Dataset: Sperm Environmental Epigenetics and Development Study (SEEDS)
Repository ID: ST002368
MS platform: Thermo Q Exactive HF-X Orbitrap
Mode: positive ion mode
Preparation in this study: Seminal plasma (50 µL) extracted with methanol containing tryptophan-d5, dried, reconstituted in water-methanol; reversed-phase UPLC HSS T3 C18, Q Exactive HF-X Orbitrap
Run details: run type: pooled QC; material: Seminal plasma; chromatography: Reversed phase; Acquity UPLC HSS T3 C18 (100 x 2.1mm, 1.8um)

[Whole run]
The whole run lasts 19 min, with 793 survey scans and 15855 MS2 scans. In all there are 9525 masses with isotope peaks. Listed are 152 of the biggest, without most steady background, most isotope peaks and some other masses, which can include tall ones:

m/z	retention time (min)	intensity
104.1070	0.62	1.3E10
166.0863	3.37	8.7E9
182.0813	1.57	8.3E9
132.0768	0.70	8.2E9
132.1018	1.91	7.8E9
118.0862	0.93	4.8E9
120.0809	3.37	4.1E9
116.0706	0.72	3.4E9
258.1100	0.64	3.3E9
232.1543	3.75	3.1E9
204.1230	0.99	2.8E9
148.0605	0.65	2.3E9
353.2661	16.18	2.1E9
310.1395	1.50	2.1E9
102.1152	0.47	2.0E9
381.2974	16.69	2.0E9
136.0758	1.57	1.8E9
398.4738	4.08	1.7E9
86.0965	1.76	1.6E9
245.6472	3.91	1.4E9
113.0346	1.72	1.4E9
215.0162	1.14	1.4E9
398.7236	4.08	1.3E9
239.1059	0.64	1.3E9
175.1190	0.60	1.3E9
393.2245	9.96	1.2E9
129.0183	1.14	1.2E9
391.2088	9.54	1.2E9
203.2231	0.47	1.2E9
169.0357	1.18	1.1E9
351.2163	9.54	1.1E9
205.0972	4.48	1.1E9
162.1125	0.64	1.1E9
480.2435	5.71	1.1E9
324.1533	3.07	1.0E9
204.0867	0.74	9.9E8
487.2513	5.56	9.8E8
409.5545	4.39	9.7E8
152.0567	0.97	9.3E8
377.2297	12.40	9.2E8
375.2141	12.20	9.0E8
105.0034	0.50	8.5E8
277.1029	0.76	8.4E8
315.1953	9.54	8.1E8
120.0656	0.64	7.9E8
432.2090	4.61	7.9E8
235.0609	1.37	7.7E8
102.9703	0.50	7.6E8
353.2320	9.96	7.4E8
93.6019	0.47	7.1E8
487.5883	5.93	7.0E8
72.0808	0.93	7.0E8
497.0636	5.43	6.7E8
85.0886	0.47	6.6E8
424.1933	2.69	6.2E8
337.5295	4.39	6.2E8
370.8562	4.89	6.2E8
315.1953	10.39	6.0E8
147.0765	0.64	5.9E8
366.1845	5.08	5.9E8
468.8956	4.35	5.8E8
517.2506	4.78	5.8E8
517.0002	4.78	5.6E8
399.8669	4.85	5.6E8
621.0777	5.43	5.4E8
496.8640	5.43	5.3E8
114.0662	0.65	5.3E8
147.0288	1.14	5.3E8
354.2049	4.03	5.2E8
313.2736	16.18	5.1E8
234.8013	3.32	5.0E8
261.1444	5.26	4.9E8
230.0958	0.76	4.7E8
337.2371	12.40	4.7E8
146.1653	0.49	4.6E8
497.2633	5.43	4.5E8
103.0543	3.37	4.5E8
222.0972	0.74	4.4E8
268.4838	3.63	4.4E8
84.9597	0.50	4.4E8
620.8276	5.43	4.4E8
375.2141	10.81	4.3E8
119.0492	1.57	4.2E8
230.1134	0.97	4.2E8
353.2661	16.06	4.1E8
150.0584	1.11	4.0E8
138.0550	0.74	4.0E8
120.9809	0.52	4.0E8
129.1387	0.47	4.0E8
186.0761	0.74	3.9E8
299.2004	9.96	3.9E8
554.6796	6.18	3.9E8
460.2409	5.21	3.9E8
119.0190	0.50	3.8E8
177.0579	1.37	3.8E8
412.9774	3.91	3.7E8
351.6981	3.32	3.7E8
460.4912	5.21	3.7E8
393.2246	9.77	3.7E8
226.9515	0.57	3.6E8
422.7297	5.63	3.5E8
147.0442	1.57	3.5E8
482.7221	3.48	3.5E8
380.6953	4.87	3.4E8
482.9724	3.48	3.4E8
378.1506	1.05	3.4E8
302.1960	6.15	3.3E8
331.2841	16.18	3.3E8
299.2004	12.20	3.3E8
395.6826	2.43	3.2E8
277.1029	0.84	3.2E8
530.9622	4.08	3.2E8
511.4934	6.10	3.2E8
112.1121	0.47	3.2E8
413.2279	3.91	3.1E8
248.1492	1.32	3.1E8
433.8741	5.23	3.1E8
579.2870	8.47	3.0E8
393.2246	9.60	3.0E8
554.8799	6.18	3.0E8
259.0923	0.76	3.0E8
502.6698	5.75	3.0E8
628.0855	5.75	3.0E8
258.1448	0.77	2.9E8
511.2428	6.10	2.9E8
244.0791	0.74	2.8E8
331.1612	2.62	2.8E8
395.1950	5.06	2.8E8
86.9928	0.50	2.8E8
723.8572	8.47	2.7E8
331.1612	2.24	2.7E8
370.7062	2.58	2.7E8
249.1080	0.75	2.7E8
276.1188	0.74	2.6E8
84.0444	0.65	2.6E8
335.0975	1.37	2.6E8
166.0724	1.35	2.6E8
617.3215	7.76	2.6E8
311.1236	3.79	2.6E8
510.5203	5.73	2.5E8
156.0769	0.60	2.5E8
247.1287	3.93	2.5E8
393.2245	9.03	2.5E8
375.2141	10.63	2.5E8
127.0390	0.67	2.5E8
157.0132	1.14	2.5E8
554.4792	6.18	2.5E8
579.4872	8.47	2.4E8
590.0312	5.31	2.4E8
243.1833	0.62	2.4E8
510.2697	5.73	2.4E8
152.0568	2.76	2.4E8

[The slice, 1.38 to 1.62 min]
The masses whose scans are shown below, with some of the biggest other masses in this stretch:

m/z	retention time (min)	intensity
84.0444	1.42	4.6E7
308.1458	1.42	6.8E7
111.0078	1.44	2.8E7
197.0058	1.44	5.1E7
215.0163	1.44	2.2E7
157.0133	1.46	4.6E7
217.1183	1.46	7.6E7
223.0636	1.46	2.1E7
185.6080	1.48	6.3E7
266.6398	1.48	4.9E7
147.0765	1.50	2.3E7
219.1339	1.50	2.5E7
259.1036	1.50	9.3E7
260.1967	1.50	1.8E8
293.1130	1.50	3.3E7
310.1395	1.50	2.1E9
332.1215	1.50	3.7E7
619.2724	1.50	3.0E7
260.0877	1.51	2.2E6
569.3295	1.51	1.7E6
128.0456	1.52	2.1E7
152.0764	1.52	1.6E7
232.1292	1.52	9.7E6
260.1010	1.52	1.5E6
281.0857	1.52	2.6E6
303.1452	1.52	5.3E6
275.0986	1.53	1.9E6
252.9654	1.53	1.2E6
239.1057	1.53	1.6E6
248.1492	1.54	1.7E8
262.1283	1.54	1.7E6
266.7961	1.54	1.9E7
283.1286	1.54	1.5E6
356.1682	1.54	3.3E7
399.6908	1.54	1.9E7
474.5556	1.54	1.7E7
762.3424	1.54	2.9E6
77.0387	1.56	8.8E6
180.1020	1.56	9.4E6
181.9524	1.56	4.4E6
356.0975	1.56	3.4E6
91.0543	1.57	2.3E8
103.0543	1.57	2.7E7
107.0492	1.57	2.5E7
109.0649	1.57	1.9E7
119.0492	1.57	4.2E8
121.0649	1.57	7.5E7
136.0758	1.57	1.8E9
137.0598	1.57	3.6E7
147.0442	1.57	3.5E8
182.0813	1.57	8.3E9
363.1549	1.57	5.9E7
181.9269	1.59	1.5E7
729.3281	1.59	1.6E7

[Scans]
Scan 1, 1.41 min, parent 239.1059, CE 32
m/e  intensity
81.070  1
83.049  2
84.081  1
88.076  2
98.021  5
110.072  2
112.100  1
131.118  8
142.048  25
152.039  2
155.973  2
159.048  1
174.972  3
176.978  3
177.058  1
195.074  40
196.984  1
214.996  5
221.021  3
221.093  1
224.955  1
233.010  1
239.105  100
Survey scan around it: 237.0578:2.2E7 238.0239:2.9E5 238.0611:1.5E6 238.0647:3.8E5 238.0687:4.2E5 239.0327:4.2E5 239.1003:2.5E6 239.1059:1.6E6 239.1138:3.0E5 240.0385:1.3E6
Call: Ion formula probably C8H19N2O4S+. The spectrum may be mixed.

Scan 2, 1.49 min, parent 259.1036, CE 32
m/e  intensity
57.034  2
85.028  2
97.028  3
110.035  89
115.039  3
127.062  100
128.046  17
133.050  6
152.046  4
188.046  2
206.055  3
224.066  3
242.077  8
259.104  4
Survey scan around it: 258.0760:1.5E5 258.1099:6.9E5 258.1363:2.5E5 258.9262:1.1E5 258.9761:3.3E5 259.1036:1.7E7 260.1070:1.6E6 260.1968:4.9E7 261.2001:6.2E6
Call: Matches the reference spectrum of Acadesine. Formula C9H14N4O5, ion [M+H]+, structure N=C(O)c1ncn(C2OC(CO)C(O)C2O)c1N. Compound class: Nucleosides, nucleotides, and analogues > Imidazole ribonucleosides and ribonucleotides.
Peak assignments:
- 259.104: precursor
- 242.077: C9H12N3O5+ (NH3 lost)
- 224.066: C9H10N3O4+ (H2O + NH3 lost)
- 206.055: C9H8N3O3+ (2 H2O + NH3 lost)
- 188.046: C9H6N3O2+
- 152.046: C6H6N3O2+ (C3H9NO3 lost)
- 133.050: C5H9O4+ (piece *C1OC(CO)C(O)C1O)
- 128.046: C4H6N3O2+ (C5H9NO3 lost)
- 127.062: C4H7N4O+ (piece *n1cnc(C(=N)O)c1N)
- 115.039: C5H7O3+ (C4H8N4O2 lost)
- 110.035: C4H4N3O+ (C5H11NO4 lost)
- 97.028: C5H5O2+ (C4H10N4O3 lost)
- 85.028: C4H5O2+ (C5H10N4O3 lost)
- 57.034: C3H5O+

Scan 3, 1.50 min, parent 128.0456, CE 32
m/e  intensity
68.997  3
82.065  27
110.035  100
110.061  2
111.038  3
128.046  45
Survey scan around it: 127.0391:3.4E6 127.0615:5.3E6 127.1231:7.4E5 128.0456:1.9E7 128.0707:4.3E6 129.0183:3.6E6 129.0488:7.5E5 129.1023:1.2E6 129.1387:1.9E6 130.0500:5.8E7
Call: Comes out with scan 2, whose fragments include this mass, so it may be a piece broken off in the ion source. Without that clue: Likely formula C4H5N3O2 ([M+H]+, ion C4H6N3O2+). Estimated probability 0.99. Likely class: Azoles.
Ranked candidates for C4H5N3O2 [M+H]+:
- 4-amino-1H-imidazole-5-carboxylic acid, Nc1nc[nH]c1C(=O)O, p=0.06
- 5-amino-1H-pyrazole-4-carboxylic acid, Nc1[nH]ncc1C(=O)O, p=0.04
- other, p=0.90
Peak assignments:
- 128.046: precursor
- 110.035: C4H4N3O+ (H2O lost)

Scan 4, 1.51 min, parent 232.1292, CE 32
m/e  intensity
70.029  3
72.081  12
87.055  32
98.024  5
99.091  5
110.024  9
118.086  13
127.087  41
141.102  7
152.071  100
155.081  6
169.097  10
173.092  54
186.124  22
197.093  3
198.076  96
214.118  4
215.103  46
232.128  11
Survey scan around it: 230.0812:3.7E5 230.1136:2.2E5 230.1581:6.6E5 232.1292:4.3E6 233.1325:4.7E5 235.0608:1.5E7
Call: Likely formula C9H17N3O4 ([M+H]+, ion C9H18N3O4+). Estimated probability 0.98. Likely class: Carboxylic acids and derivatives.
Ranked candidates for C9H17N3O4 [M+H]+:
- Asn-Val, CC(C)C(NC(=O)C(N)CC(N)=O)C(=O)O, p=0.32
- other, p=0.68
Peak assignments:
- 232.128: precursor
- 215.103: C9H15N2O4+ (NH3 lost)
- 214.118: C9H16N3O3+ (H2O lost)
- 186.124: C8H16N3O2+ (CH2O2 lost)
- 173.092: C7H13N2O3+ (C2H5NO lost)
- 169.097: C8H13N2O2+ (CH5NO2 lost)
- 155.081: C7H11N2O2+ (C2H7NO2 lost)
- 152.071: C8H10NO2+
- 141.102: C7H13N2O+ (C2H5NO3 lost)
- 127.087: C6H11N2O+ (C3H7NO3 lost)
- 118.086: C5H12NO2+ (C4H6N2O2 lost)
- 110.024: C5H4NO2+
- 99.091: C5H11N2+ (C4H7NO4 lost)
- 98.024: C4H4NO2+ (C5H14N2O2 lost)
- 87.055: C3H7N2O+ (C6H11NO3 lost)
- 72.081: C4H10N+ (C5H8N2O4 lost)

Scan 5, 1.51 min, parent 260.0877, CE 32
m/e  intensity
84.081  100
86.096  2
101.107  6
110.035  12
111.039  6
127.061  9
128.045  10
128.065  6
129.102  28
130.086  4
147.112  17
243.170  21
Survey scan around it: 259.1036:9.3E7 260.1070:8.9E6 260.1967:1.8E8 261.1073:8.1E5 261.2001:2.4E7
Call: Likely formula C9H13N3O6 ([M+H]+, ion C9H14N3O6+). Estimated probability 0.99.
Ranked candidates for C9H13N3O6 [M+H]+:
- Nc1c(C(=O)O)ncn1C1OC(CO)C(O)C1O, p=0.32
- other, p=0.68
Peak assignments:
- 129.102: C6H13N2O+ (C3HNO5 lost)
- 128.045: C4H6N3O2+ (C5H8O4 lost)
- 110.035: C4H4N3O+ (C5H10O5 lost)
- 84.081: C5H10N+ (C4H4N2O6 lost)

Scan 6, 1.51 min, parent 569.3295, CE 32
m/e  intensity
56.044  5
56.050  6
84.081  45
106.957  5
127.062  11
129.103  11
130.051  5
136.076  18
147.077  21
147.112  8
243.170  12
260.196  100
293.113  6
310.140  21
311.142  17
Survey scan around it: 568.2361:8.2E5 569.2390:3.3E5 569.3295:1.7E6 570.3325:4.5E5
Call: By mass alone: 147.077 C5H11N2O3+, 136.076 C8H10NO+, 84.081 C5H10N+. Possible markers: 136.076 (tyrosine immonium), 84.081 (lysine or pipecolate immonium). Ranked ion formulas (unconfirmed): C26H45N6O8+ 0.42. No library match.

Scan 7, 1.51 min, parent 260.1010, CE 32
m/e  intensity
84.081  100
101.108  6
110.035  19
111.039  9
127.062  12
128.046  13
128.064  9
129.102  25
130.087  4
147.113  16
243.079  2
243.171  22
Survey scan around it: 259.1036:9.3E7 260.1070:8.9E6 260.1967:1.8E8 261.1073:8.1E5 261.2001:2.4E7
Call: By mass alone: 147.113 C6H15N2O2+, 129.102 C6H13N2O+, 110.035 C4H4N3O+, 101.108 C5H13N2+, 84.081 C5H10N+. Possible markers: 84.081 (lysine or pipecolate immonium). No formula scored well. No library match. The spectrum may be mixed.

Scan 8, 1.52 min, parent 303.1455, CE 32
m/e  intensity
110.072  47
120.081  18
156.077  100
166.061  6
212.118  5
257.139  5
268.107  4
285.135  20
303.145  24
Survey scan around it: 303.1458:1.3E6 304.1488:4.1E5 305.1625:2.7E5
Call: [M+H]+ of C15H18N4O3; a weak lead is Phe-his, NC(Cc1ccccc1)C(=O)NC(Cc1cnc[nH]1)C(=O)O or something close to it. Estimated probability 0.69. Likely class: Carboxylic acids and derivatives.
Peak assignments:
- 303.145: precursor
- 285.135: C15H17N4O2+ (H2O lost)
- 257.139: C14H17N4O+ (CH2O2 lost)
- 212.118: C13H14N3+ (C2H5NO3 lost)
- 166.061: C7H8N3O2+ (C8H11NO lost)
- 156.077: C6H10N3O2+ (C9H9NO lost)
- 120.081: C8H10N+ (C7H9N3O3 lost)
- 110.072: C5H8N3+ (C10H11NO3 lost)

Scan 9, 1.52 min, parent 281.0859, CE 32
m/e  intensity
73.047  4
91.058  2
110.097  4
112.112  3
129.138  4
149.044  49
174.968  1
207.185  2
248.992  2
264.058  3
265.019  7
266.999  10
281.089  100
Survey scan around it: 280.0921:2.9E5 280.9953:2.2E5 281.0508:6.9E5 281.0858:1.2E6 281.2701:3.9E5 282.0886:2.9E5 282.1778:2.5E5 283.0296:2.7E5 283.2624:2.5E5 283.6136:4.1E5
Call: Appears at about the same time as scan 2, and together they fit one molecule, C9H14N4O5, as [M+H]+ there and [M+Na]+ here. Going by this scan only: Neutral losses: C5H8O4 to 149.044. Ranked ion formulas (unconfirmed): C9H14N4NaO5+ 0.12. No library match. The spectrum may be mixed.

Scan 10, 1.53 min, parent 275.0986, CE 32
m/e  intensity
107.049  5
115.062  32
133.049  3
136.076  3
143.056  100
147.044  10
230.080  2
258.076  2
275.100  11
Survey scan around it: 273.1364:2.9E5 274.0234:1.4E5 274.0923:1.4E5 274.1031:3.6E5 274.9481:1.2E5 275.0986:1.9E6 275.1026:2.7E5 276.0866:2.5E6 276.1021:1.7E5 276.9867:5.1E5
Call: Likely formula C9H14N4O6 ([M+H]+, ion C9H15N4O6+). Estimated probability 0.98.
Peak assignments:
- 275.100: precursor
- 143.056: C4H7N4O2+ (C5H8O4 lost)
- 107.049: C7H7O+ (C2H8N4O5 lost)

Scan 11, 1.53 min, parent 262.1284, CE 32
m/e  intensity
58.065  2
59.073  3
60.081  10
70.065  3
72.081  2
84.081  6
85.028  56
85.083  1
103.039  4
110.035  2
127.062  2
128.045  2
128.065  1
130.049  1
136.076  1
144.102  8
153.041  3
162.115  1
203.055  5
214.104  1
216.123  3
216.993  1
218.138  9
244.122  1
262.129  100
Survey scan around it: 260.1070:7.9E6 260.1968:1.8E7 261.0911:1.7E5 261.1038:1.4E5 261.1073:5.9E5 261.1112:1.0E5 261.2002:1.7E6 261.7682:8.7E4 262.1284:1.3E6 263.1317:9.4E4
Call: CAR 4:1;O2, C11H19NO6, [M+H]+; acylcarnitine by its class-specific fragments. The places of the oxygens and of any double bond are not determined.
Peak assignments:
- 262.129: precursor
- 218.138: C10H20NO4+ (CO2 lost)
- 216.123: C10H18NO4+ (CH2O2 lost)
- 203.055: C8H11O6+ (C3H9N lost)
- 144.102: C7H14NO2+ (C4H6O4 lost)
- 103.039: C4H7O3+ (C7H13NO3 lost)
- 85.028: C4H5O2+ (C7H15NO4 lost)
- 84.081: C5H10N+ (C6H10O6 lost)
- 70.065: C4H8N+ (C7H12O6 lost)
- 60.081: C3H10N+

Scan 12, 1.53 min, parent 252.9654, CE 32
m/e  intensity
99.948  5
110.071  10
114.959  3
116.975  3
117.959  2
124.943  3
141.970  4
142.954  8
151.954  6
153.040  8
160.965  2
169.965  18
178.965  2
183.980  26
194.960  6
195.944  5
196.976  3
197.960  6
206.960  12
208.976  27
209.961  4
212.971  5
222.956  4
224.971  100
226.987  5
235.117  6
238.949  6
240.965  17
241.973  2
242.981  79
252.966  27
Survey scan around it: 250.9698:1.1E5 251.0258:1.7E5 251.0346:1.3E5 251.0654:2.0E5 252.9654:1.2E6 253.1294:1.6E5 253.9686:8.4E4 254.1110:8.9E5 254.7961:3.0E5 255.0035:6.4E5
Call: Likely inorganic or metal-containing ion. Estimated probability 0.80.

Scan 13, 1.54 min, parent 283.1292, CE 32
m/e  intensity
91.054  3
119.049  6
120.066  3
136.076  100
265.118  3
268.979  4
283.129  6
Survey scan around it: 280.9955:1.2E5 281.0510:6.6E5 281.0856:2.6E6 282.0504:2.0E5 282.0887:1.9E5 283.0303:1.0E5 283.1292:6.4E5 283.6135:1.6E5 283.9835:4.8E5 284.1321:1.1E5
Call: Likely formula C13H18N2O5 ([M+H]+, ion C13H19N2O5+). Estimated probability 1.00. Likely class: Carboxylic acids and derivatives.
Ranked candidates for C13H18N2O5 [M+H]+:
- tyrosylthreonine, CC(O)C(NC(=O)C(N)Cc1ccc(O)cc1)C(=O)O, p=0.48
- other, p=0.52
Peak assignments:
- 283.129: precursor
- 136.076: C8H10NO+ (C5H9NO4 lost)
- 119.049: C8H7O+ (C5H12N2O4 lost)

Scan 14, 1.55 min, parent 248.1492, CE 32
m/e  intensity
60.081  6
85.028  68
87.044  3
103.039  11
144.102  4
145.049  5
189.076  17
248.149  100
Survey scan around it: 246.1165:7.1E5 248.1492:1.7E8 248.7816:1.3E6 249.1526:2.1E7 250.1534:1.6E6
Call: CAR 4:0;O, C11H21NO5, [M+H]+ (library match). Belongs to acylcarnitine.
Peak assignments:
- 248.149: precursor
- 189.076: C8H13O5+ (C3H9N lost)
- 144.102: C7H14NO2+ (C4H8O3 lost)
- 103.039: C4H7O3+ (C7H15NO2 lost)
- 85.028: C4H5O2+ (C7H17NO3 lost)
- 60.081: C3H10N+ (C8H12O5 lost)

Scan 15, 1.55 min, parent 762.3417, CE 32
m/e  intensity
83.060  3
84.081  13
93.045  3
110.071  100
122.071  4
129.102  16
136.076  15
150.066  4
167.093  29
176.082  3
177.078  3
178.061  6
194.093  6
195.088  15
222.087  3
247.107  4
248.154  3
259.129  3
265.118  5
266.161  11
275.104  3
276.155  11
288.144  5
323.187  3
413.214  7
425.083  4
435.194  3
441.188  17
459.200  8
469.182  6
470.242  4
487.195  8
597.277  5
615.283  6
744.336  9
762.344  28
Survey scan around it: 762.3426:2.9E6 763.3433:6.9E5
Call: By mass alone: 167.093 C7H11N4O+, 136.076 C8H10NO+, 129.102 C6H13N2O+, 110.071 C5H8N3+, 84.081 C5H10N+. Possible markers: 136.076 (tyrosine immonium), 110.071 (histidine immonium). No formula scored well. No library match.

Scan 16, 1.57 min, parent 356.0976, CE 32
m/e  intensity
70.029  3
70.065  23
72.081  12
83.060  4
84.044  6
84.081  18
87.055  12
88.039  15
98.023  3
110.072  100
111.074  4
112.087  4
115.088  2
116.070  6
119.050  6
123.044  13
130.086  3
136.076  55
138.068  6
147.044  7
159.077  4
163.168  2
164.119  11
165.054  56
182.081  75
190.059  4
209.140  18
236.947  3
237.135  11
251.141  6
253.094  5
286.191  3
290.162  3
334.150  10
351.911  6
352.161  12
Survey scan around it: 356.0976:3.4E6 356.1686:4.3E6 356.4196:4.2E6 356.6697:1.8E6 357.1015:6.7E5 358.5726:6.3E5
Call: By mass alone: 136.076 C8H10NO+, 123.044 C7H7O2+, 116.070 C5H10NO2+, 110.072 C5H8N3+, 88.039 C3H6NO2+, 87.055 C3H7N2O+, 84.081 C5H10N+, 84.044 C4H6NO+, 72.081 C4H10N+, 70.065 C4H8N+. Possible markers: 136.076 (tyrosine immonium), 110.072 (histidine immonium), 84.081 (lysine or pipecolate immonium). No formula scored well. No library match. The spectrum may be mixed.

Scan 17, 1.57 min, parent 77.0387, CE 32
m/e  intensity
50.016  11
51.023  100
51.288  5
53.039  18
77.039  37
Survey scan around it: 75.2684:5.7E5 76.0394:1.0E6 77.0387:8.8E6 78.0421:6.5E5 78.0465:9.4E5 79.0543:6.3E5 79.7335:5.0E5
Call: The ion is C6H5+. Estimated probability 0.91.
Peak assignments:
- 77.039: precursor
- 51.023: C4H3+ (C2H2 lost)
- 50.016: C4H2+•

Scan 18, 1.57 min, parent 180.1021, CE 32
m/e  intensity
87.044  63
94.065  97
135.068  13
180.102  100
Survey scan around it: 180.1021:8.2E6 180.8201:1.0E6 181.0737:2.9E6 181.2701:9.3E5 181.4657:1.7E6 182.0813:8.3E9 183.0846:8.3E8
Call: The ion is C10H14NO2+. Estimated probability 1.00.
Peak assignments:
- 180.102: precursor
- 135.068: C8H9NO+•
- 94.065: C6H8N+ (C4H6O2 lost)
- 87.044: C4H7O2+ (C6H7N lost)

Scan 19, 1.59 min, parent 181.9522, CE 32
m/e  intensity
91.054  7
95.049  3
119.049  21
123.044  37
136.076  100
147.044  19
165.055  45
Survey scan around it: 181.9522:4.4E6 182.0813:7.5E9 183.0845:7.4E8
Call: No formula scored well. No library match. The spectrum may be mixed.

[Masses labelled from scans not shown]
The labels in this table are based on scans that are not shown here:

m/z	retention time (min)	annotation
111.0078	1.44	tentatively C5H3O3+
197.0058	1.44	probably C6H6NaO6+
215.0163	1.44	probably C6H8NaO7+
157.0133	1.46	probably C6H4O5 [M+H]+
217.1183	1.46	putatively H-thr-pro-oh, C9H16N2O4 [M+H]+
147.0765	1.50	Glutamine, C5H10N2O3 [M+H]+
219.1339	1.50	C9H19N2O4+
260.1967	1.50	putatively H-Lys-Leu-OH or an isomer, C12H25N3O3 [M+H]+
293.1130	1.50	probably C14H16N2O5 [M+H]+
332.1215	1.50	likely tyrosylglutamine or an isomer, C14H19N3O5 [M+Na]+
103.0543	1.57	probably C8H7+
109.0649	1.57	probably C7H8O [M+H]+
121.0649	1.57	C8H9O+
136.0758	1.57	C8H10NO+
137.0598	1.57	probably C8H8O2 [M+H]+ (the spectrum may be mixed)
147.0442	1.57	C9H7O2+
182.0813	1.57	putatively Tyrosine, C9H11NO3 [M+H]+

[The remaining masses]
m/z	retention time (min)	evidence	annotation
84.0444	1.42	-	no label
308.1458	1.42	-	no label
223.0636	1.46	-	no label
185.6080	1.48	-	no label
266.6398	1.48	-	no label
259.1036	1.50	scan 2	putatively Acadesine, C9H14N4O5 [M+H]+
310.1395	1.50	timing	probably [M+H]+ of the molecule that gives 332.1215 (likely tyrosylglutamine or an isomer)
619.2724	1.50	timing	probably [2M+H]+ of the molecule that gives 332.1215 (likely tyrosylglutamine or an isomer)
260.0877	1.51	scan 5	probably C9H13N3O6 [M+H]+
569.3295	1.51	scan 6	no label
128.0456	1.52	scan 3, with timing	C4H6N3O2+, probably an in-source fragment of the molecule that gives 259.1036 (putatively Acadesine)
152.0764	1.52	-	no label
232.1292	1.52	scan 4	probably C9H17N3O4 [M+H]+
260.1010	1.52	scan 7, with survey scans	probably an isotope peak of 259.1036
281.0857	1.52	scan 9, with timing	probably [M+Na]+ of the molecule that gives 259.1036 (putatively Acadesine)
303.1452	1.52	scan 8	tentatively Phe-his or an isomer, C15H18N4O3 [M+H]+
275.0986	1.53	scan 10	probably C9H14N4O6 [M+H]+
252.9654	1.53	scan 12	probably an inorganic or metal-containing ion
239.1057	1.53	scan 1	tentatively C8H19N2O4S+ (the spectrum may be mixed)
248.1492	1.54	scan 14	putatively CAR 4:0;O, C11H21NO5 [M+H]+
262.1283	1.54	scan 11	CAR 4:1;O2, C11H19NO6 [M+H]+
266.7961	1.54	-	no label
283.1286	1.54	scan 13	probably C13H18N2O5 [M+H]+
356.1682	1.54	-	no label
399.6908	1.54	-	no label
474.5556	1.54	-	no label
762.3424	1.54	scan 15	no label
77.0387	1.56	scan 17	C6H5+
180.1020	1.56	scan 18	C10H14NO2+
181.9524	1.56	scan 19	no label
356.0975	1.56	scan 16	no label
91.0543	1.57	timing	probably [M+H-H2O]+ of the molecule that gives 109.0649 (C7H8O)
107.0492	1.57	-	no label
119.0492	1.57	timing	probably [M+H-H2O]+ of the molecule that gives 137.0598 (C8H8O2)
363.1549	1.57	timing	probably [2M+H]+ of the molecule that gives 182.0813 (putatively Tyrosine)
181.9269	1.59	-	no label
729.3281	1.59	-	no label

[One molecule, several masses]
- At 1.50 min, 3 masses probably come from one molecule, putatively Acadesine (C9H14N4O5): 259.1036 [M+H]+, 281.0857 [M+Na]+ and 128.0456 fragment.
- At 1.50 min, 3 masses probably come from one molecule, likely tyrosylglutamine or an isomer (C14H19N3O5): 332.1215 [M+Na]+, 310.1395 [M+H]+ and 619.2724 [2M+H]+.
- At 1.57 min, 2 masses probably come from one molecule, putatively Tyrosine (C9H11NO3): 182.0813 [M+H]+ and 363.1549 [2M+H]+.
- At 1.57 min, 2 masses probably come from one molecule, C8H8O2: 137.0598 [M+H]+ and 119.0492 [M+H-H2O]+.
- At 1.57 min, 2 masses probably come from one molecule, C7H8O: 109.0649 [M+H]+ and 91.0543 [M+H-H2O]+.